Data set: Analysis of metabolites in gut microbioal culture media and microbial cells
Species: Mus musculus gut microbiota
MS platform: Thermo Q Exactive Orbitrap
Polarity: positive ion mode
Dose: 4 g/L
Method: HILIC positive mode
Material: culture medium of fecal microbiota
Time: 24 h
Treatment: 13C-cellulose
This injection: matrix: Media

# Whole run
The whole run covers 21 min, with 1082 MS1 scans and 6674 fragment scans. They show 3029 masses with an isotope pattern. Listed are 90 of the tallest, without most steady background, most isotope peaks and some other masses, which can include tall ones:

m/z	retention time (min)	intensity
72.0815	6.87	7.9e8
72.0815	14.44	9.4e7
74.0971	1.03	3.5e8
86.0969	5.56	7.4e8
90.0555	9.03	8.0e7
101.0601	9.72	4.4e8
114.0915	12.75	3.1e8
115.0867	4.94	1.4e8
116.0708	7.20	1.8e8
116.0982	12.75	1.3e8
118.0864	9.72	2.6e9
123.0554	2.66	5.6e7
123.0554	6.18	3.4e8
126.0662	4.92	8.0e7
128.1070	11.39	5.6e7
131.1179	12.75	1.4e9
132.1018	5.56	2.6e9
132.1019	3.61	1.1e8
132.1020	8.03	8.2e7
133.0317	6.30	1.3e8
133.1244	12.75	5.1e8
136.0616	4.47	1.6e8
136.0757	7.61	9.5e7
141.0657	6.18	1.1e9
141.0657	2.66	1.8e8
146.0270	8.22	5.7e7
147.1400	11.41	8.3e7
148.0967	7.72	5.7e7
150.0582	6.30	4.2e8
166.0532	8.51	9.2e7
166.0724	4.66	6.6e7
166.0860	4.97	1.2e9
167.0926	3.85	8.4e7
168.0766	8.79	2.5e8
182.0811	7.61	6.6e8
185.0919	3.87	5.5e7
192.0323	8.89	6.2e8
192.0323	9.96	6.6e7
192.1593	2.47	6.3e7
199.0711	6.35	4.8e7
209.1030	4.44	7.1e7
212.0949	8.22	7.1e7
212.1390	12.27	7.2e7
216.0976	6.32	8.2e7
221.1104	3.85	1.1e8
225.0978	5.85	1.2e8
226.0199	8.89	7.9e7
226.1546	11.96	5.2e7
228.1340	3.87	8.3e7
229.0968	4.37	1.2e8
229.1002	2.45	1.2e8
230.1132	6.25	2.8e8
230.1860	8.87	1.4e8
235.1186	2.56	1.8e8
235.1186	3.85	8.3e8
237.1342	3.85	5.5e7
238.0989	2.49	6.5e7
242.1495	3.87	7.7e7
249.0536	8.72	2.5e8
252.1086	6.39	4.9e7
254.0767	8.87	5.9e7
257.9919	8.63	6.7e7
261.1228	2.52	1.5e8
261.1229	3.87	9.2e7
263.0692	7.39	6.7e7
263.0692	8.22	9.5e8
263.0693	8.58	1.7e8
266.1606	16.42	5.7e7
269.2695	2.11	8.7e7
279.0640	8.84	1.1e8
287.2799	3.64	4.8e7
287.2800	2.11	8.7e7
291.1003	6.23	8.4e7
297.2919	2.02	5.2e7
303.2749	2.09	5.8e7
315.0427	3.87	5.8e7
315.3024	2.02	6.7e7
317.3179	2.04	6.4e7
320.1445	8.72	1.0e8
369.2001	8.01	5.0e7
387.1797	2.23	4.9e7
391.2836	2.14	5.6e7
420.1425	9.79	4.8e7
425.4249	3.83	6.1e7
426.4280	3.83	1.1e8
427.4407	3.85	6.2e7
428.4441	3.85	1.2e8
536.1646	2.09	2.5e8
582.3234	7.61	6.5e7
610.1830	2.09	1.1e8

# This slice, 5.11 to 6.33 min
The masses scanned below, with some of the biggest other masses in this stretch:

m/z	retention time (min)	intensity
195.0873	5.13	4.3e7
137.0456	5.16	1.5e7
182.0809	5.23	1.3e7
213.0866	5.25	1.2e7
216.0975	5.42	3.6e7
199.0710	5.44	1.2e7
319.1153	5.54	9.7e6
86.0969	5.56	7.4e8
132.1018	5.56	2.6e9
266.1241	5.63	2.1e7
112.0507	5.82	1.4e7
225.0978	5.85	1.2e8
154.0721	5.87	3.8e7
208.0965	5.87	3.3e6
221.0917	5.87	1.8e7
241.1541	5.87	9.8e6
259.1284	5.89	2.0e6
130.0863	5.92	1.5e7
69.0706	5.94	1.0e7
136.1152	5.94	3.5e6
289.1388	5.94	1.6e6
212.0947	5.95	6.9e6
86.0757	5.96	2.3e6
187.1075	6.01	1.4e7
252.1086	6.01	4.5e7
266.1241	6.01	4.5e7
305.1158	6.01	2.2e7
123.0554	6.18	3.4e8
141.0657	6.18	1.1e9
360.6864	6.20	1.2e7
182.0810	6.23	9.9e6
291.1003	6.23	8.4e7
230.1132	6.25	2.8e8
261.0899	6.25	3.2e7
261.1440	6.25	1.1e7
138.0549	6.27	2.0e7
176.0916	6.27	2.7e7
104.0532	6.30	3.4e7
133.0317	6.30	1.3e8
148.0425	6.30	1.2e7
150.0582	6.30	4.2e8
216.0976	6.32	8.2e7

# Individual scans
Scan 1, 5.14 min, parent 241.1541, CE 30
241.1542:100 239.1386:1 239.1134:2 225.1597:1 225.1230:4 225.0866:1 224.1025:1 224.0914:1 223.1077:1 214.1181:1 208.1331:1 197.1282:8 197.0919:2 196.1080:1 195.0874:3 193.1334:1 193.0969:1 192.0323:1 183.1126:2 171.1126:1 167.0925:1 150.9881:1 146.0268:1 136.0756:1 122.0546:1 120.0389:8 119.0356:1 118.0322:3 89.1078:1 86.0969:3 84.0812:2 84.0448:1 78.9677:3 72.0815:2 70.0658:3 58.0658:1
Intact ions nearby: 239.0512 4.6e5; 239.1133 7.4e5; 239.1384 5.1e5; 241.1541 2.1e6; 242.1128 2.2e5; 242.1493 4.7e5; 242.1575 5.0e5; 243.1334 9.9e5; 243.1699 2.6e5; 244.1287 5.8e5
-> Tentative composition C12H21N2O3+. This spectrum alone may not be enough to confirm it. (p = 0.73).
Assigned peaks:
- m/z 58.0658 C3H8N+
- m/z 70.0658 C4H8N+
- m/z 72.0815 C4H10N+
- m/z 84.0448 C4H6NO+
- m/z 84.0812 C5H10N+
- m/z 86.0969 C5H12N+
- m/z 89.1078 C4H13N2+
- m/z 136.0756 C8H10NO+
- m/z 171.1126 C8H15N2O2+
- m/z 183.1126 C9H15N2O2+
- m/z 193.0969 C10H13N2O2+
- m/z 193.1334 C11H17N2O+
- m/z 197.0919 C9H13N2O3+
- m/z 197.1282 C10H17N2O2+
- m/z 225.1230 C11H17N2O3+
- m/z 241.1542 C12H21N2O3+ precursor

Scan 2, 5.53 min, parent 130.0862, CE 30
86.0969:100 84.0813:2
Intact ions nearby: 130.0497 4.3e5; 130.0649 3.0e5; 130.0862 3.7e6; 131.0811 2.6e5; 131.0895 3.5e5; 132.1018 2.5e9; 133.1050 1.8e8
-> The ion is C6H12NO2+. (p = 1.00).
Assigned peaks:
- m/z 86.0969 C5H12N+

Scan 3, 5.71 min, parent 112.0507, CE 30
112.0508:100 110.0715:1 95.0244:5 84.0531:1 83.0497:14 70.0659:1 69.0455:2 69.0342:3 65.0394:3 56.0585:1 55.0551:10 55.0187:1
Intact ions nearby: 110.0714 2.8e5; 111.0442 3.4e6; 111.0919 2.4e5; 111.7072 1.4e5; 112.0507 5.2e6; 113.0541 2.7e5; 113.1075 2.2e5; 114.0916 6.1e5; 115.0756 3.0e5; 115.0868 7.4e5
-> The ion is C4H6N3O+. A better scan would help confirm this.

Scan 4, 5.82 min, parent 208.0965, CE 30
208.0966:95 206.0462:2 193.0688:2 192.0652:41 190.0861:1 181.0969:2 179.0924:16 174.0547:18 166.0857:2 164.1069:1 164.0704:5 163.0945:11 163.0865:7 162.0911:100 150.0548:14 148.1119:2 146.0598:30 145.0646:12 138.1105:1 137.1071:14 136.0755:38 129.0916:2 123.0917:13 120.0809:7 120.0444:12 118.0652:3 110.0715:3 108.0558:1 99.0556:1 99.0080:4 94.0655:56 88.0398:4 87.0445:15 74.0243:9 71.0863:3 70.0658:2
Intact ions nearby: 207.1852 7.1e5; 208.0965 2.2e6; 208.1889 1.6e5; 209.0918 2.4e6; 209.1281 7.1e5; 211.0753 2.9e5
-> C11H14NO3+; most likely C11H13NO3 as [M+H]+. No structure assigned. (p = 0.94).
Assigned peaks:
- m/z 74.0243 C2H4NO2+
- m/z 87.0445 C4H7O2+
- m/z 94.0655 C6H8N+
- m/z 99.0080 C4H3O3+
- m/z 120.0444 C7H6NO+
- m/z 120.0809 C8H10N+
- m/z 136.0755 C8H10NO+
- m/z 145.0646 C10H9O+
- m/z 146.0598 C9H8NO+
- m/z 150.0548 C8H8NO2+
- m/z 162.0911 C10H12NO+
- m/z 164.0704 C9H10NO2+
- m/z 174.0547 C10H8NO2+
- m/z 192.0652 C10H10NO3+
- m/z 208.0966 C11H14NO3+ precursor

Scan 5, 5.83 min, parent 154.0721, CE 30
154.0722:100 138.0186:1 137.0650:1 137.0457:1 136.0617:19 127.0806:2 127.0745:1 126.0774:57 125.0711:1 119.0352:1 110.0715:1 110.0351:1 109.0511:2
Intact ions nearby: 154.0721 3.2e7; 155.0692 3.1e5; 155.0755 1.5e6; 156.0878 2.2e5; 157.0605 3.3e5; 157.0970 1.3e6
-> Level 2: C5H7N5O | [M+H]+ | c1(N)ncnc(N)c1NC=O.
Assigned peaks:
- m/z 109.0511 C4H5N4+
- m/z 110.0351 C4H4N3O+
- m/z 119.0352 C5H3N4+
- m/z 136.0617 C5H6N5+
- m/z 137.0457 C5H5N4O+
- m/z 154.0722 C5H8N5O+ precursor

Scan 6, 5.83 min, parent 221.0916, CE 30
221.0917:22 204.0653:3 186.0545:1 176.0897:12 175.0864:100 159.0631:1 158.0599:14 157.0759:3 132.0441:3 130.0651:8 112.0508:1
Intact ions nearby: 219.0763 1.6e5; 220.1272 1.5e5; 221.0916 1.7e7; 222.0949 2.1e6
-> The ion is C11H13N2O3+. (p = 1.00). Class: Indoles and derivatives.
Assigned peaks:
- m/z 130.0651 C9H8N+
- m/z 158.0599 C10H8NO+
- m/z 175.0864 C10H11N2O+
- m/z 221.0917 C11H13N2O3+ precursor

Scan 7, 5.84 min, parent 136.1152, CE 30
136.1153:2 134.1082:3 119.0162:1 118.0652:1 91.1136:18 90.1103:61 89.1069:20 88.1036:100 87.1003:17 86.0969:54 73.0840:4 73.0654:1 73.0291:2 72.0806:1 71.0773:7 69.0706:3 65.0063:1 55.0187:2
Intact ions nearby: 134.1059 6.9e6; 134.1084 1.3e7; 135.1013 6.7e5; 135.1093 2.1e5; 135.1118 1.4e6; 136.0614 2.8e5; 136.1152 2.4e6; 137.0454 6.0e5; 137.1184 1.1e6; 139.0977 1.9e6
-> Mass differences fit CH2O2 to 90.1103.

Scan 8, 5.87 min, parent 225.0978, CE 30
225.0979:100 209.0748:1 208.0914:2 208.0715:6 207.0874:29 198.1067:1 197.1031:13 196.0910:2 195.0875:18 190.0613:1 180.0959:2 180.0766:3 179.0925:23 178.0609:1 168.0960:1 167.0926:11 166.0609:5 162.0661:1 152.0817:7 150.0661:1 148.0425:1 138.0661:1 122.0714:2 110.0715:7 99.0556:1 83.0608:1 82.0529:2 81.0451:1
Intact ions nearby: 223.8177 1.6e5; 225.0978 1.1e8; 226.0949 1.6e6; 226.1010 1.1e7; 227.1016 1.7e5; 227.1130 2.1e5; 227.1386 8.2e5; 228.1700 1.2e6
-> C9H13N4O3+; most likely C9H12N4O3 as [M+H]+. No structure assigned. (p = 0.97).
Assigned peaks:
- m/z 110.0715 C5H8N3+
- m/z 122.0714 C6H8N3+
- m/z 150.0661 C7H8N3O+
- m/z 152.0817 C7H10N3O+
- m/z 166.0609 C7H8N3O2+
- m/z 167.0926 C7H11N4O+
- m/z 179.0925 C8H11N4O+
- m/z 180.0766 C8H10N3O2+
- m/z 195.0875 C8H11N4O2+
- m/z 197.1031 C8H13N4O2+
- m/z 207.0874 C9H11N4O2+
- m/z 208.0715 C9H10N3O3+
- m/z 225.0979 C9H13N4O3+ precursor
Ranked candidates for C9H12N4O3 [M+H]+:
- 0.15 O=C1NC(Cc2cnc[nH]2)C(=O)NC1CO (in silico)
- 0.85 something else

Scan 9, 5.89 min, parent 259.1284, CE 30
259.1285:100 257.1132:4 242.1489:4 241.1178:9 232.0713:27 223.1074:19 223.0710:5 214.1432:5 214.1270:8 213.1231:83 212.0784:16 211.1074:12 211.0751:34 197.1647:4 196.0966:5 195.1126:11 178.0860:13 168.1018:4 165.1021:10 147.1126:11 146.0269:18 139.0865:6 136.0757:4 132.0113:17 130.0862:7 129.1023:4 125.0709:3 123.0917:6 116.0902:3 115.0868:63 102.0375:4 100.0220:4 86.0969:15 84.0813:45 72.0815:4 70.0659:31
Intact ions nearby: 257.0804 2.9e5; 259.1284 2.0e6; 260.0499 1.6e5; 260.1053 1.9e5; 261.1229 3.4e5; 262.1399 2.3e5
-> C11H19N2O5+; most likely C11H18N2O5 as [M+H]+. No structure assigned. (p = 0.82). Class: Carboxylic acids and derivatives.
Assigned peaks:
- m/z 70.0659 C4H8N+
- m/z 72.0815 C4H10N+
- m/z 84.0813 C5H10N+
- m/z 86.0969 C5H12N+
- m/z 115.0868 C5H11N2O+
- m/z 123.0917 C7H11N2+
- m/z 129.1023 C6H13N2O+
- m/z 130.0862 C6H12NO2+
- m/z 136.0757 C8H10NO+
- m/z 139.0865 C7H11N2O+
- m/z 147.1126 C6H15N2O2+
- m/z 165.1021 C9H13N2O+
- m/z 168.1018 C9H14NO2+
- m/z 178.0860 C10H12NO2+
- m/z 195.1126 C10H15N2O2+
- m/z 196.0966 C10H14NO3+
- m/z 211.1074 C10H15N2O3+
- m/z 213.1231 C10H17N2O3+
- m/z 223.1074 C11H15N2O3+
- m/z 241.1178 C11H17N2O4+
- m/z 259.1285 C11H19N2O5+ precursor

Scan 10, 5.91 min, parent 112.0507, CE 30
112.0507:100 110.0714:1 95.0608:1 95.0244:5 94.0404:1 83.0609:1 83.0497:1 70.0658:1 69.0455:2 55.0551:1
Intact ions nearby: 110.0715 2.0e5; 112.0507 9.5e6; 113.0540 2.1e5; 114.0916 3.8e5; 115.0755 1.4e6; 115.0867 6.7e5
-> [M+H]+ of C4H5N3O, probably Cytosine, N=c1ccnc(O)[nH]1. (p = 0.72).
Assigned peaks:
- m/z 69.0455 C3H5N2+
- m/z 94.0404 C4H4N3+
- m/z 95.0244 C4H3N2O+
- m/z 112.0507 C4H6N3O+ precursor
Ranked candidates for C4H5N3O [M+H]+:
- 0.72 Cytosine, N=c1ccnc(O)[nH]1
- 0.28 something else

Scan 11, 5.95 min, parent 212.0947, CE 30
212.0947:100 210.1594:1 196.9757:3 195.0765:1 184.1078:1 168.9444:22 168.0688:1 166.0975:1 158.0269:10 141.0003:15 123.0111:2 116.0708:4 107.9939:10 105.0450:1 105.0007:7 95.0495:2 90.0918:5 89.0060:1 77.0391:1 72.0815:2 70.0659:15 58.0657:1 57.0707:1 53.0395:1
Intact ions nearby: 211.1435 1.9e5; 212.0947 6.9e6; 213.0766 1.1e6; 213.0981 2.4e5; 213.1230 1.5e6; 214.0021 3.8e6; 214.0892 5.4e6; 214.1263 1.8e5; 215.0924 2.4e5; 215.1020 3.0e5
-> Tentative composition C7H18NO4S+. This spectrum alone may not be enough to confirm it.

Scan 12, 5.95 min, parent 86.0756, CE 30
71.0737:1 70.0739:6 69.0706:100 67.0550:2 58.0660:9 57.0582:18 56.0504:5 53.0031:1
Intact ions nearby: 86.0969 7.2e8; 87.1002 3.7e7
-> No annotation. The spectrum may be mixed.

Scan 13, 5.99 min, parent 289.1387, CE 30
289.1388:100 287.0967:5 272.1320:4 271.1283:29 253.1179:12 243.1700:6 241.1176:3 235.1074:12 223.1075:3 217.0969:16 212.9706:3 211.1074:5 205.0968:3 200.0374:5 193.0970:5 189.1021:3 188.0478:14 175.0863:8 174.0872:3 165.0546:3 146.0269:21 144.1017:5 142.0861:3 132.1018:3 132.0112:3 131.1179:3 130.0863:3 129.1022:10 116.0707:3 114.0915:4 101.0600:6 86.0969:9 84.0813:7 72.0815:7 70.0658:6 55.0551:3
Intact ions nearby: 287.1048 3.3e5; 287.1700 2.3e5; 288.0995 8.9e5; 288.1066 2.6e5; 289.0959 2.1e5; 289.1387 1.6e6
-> Tentative composition C12H21N2O6+. This spectrum alone may not be enough to confirm it. (p = 0.62).
Assigned peaks:
- m/z 55.0551 C4H7+
- m/z 70.0658 C4H8N+
- m/z 72.0815 C4H10N+
- m/z 84.0813 C5H10N+
- m/z 86.0969 C5H12N+
- m/z 101.0600 C5H9O2+
- m/z 114.0915 C6H12NO+
- m/z 116.0707 C5H10NO2+
- m/z 129.1022 C6H13N2O+
- m/z 130.0863 C6H12NO2+
- m/z 131.1179 C6H15N2O+
- m/z 132.1018 C6H14NO2+
- m/z 142.0861 C7H12NO2+
- m/z 144.1017 C7H14NO2+
- m/z 165.0546 C9H9O3+
- m/z 175.0863 C10H11N2O+
- m/z 188.0478 C11H8O3+•
- m/z 189.1021 C11H13N2O+
- m/z 193.0970 C10H13N2O2+
- m/z 205.0968 C11H13N2O2+
- m/z 211.1074 C10H15N2O3+
- m/z 217.0969 C12H13N2O2+
- m/z 223.1075 C11H15N2O3+
- m/z 235.1074 C12H15N2O3+
- m/z 241.1176 C11H17N2O4+
- m/z 253.1179 C12H17N2O4+
- m/z 271.1283 C12H19N2O5+
- m/z 289.1388 C12H21N2O6+ precursor

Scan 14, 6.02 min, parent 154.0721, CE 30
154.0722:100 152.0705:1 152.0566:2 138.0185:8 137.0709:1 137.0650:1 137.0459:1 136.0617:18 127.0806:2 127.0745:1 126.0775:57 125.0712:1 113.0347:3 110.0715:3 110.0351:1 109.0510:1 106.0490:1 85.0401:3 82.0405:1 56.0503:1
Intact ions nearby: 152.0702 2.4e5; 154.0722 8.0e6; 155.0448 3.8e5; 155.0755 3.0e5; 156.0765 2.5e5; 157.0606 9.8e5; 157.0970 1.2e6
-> [M+H]+ of C5H7N5O; best candidate, uncertain: Nc1ncnc(N)c1NC=O. (p = 0.66).
Assigned peaks:
- m/z 85.0401 C3H5N2O+
- m/z 136.0617 C5H6N5+
- m/z 154.0722 C5H8N5O+ precursor
Ranked candidates for C5H7N5O [M+H]+:
- 0.66 Nc1ncnc(N)c1NC=O
- 0.34 something else

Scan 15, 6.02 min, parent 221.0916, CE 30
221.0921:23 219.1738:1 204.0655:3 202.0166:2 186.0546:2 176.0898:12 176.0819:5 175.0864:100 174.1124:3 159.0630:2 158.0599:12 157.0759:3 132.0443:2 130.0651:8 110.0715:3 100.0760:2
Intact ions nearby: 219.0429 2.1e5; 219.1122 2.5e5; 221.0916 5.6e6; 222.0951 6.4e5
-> [M+H]+ of C11H12N2O3; best candidate, uncertain: Oxindolylalanine, NC(CC1C(=O)Nc2ccccc21)C(=O)O. (p = 0.62).
Assigned peaks:
- m/z 130.0651 C9H8N+
- m/z 158.0599 C10H8NO+
- m/z 175.0864 C10H11N2O+
- m/z 221.0921 C11H13N2O3+ precursor
Ranked candidates for C11H12N2O3 [M+H]+:
- 0.62 Oxindolylalanine, NC(CC1C(=O)Nc2ccccc21)C(=O)O
- 0.04 O=C(O)C1CC2c3ccccc3NOC2N1
- 0.04 2-(3-amino-2-oxo-3,4-dihydro-1H-quinolin-4-yl)acetic acid, NC1C(=O)Nc2ccccc2C1CC(=O)O
- 0.03 O=C(O)C1CC2(O)c3ccccc3NC2N1
- 0.27 something else

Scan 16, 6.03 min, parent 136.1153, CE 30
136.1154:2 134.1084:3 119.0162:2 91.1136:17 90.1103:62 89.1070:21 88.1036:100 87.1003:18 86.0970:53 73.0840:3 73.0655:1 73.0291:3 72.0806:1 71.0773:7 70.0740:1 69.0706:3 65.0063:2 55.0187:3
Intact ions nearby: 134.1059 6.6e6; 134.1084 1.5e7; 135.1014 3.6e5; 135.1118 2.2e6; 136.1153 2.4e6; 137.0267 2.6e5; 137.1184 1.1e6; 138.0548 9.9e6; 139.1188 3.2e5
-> Mass differences fit CH2O2 to 90.1103.

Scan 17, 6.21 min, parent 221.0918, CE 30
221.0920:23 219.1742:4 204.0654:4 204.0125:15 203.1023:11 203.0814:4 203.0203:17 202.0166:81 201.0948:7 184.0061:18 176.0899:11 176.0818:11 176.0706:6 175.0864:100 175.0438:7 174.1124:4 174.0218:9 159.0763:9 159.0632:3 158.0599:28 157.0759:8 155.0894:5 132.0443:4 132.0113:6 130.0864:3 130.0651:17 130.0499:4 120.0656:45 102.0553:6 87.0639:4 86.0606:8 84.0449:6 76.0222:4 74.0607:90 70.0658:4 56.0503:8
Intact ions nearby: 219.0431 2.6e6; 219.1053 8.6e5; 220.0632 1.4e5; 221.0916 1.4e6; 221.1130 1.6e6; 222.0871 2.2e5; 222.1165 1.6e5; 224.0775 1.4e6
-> C11H13N2O3+; most likely C11H12N2O3 as [M+H]+. No structure assigned. (p = 0.85) The spectrum may be mixed.
Assigned peaks:
- m/z 56.0503 C3H6N+
- m/z 74.0607 C3H8NO+
- m/z 84.0449 C4H6NO+
- m/z 86.0606 C4H8NO+
- m/z 102.0553 C4H8NO2+
- m/z 130.0651 C9H8N+
- m/z 132.0443 C8H6NO+
- m/z 157.0759 C10H9N2+
- m/z 158.0599 C10H8NO+
- m/z 175.0864 C10H11N2O+
- m/z 176.0706 C10H10NO2+
- m/z 203.0814 C11H11N2O2+
- m/z 221.0920 C11H13N2O3+ precursor
Ranked candidates for C11H12N2O3 [M+H]+:
- 0.29 Oxindolylalanine, NC(CC1C(=O)Nc2ccccc21)C(=O)O
- 0.71 something else

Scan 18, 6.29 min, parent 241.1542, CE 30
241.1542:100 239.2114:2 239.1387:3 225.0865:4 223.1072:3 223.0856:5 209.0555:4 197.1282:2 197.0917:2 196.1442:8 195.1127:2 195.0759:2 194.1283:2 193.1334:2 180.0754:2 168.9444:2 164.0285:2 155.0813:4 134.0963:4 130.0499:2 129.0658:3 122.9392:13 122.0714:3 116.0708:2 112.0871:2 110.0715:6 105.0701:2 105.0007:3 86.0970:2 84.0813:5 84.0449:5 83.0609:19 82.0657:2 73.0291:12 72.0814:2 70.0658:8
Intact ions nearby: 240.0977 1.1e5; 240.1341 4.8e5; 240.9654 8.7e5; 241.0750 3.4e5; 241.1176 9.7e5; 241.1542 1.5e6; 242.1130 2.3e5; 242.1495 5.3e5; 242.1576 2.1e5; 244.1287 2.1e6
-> Tentative composition C12H21N2O3+. This spectrum alone may not be enough to confirm it. (p = 0.84) The spectrum may be mixed.
Assigned peaks:
- m/z 70.0658 C4H8N+
- m/z 72.0814 C4H10N+
- m/z 73.0291 C3H5O2+
- m/z 82.0657 C5H8N+
- m/z 83.0609 C4H7N2+
- m/z 84.0449 C4H6NO+
- m/z 84.0813 C5H10N+
- m/z 86.0970 C5H12N+
- m/z 105.0701 C8H9+
- m/z 116.0708 C5H10NO2+
- m/z 129.0658 C5H9N2O2+
- m/z 130.0499 C5H8NO3+
- m/z 134.0963 C9H12N+
- m/z 155.0813 C7H11N2O2+
- m/z 193.1334 C11H17N2O+
- m/z 195.1127 C10H15N2O2+
- m/z 197.0917 C9H13N2O3+
- m/z 197.1282 C10H17N2O2+
- m/z 241.1542 C12H21N2O3+ precursor

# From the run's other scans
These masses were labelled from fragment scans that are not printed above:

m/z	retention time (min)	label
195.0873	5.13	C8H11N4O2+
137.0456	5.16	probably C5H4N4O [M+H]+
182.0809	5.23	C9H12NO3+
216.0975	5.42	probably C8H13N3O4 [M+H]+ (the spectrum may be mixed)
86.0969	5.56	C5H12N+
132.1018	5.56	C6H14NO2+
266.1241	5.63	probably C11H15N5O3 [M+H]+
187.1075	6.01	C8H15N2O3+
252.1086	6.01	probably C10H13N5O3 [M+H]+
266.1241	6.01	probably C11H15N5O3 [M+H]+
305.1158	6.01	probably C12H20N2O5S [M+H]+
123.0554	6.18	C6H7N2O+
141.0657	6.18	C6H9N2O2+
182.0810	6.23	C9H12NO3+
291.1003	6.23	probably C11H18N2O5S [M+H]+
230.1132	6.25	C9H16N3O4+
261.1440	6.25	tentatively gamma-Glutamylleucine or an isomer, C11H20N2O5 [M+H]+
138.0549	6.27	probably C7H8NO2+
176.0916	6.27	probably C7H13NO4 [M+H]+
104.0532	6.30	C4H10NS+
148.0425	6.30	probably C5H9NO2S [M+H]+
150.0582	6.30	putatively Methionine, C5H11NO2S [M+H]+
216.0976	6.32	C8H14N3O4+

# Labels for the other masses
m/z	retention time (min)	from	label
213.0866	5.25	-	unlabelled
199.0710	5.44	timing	probably [M+H-NH3]+ of the molecule that gives 216.0975 (C8H13N3O4)
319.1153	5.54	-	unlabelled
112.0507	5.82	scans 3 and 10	likely Cytosine, C4H5N3O [M+H]+
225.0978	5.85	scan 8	probably C9H12N4O3 [M+H]+
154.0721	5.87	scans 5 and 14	putatively Nc1ncnc(N)c1NC=O, C5H7N5O [M+H]+
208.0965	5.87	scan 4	probably C11H13NO3 [M+H]+
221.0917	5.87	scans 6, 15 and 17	tentatively Oxindolylalanine, C11H12N2O3 [M+H]+
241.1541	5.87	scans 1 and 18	tentatively C12H21N2O3+
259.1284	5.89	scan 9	probably C11H18N2O5 [M+H]+
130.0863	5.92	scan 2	C6H12NO2+
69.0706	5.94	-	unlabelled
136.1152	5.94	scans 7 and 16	unlabelled
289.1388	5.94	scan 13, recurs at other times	tentatively C12H21N2O6+ (perhaps background, or a peak's tail)
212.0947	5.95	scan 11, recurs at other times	tentatively C7H18NO4S+ (perhaps background, or a peak's tail)
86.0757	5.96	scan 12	unlabelled
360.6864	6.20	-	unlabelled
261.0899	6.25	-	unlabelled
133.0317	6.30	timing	probably [M+H-NH3]+ of the molecule that gives 150.0582 (putatively Methionine)

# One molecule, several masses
- At 5.42 min, 2 masses probably come from one molecule, C8H13N3O4: 216.0975 [M+H]+ and 199.0710 [M+H-NH3]+.
- At 6.30 min, 2 masses probably come from one molecule, putatively Methionine (C5H11NO2S): 150.0582 [M+H]+ and 133.0317 [M+H-NH3]+.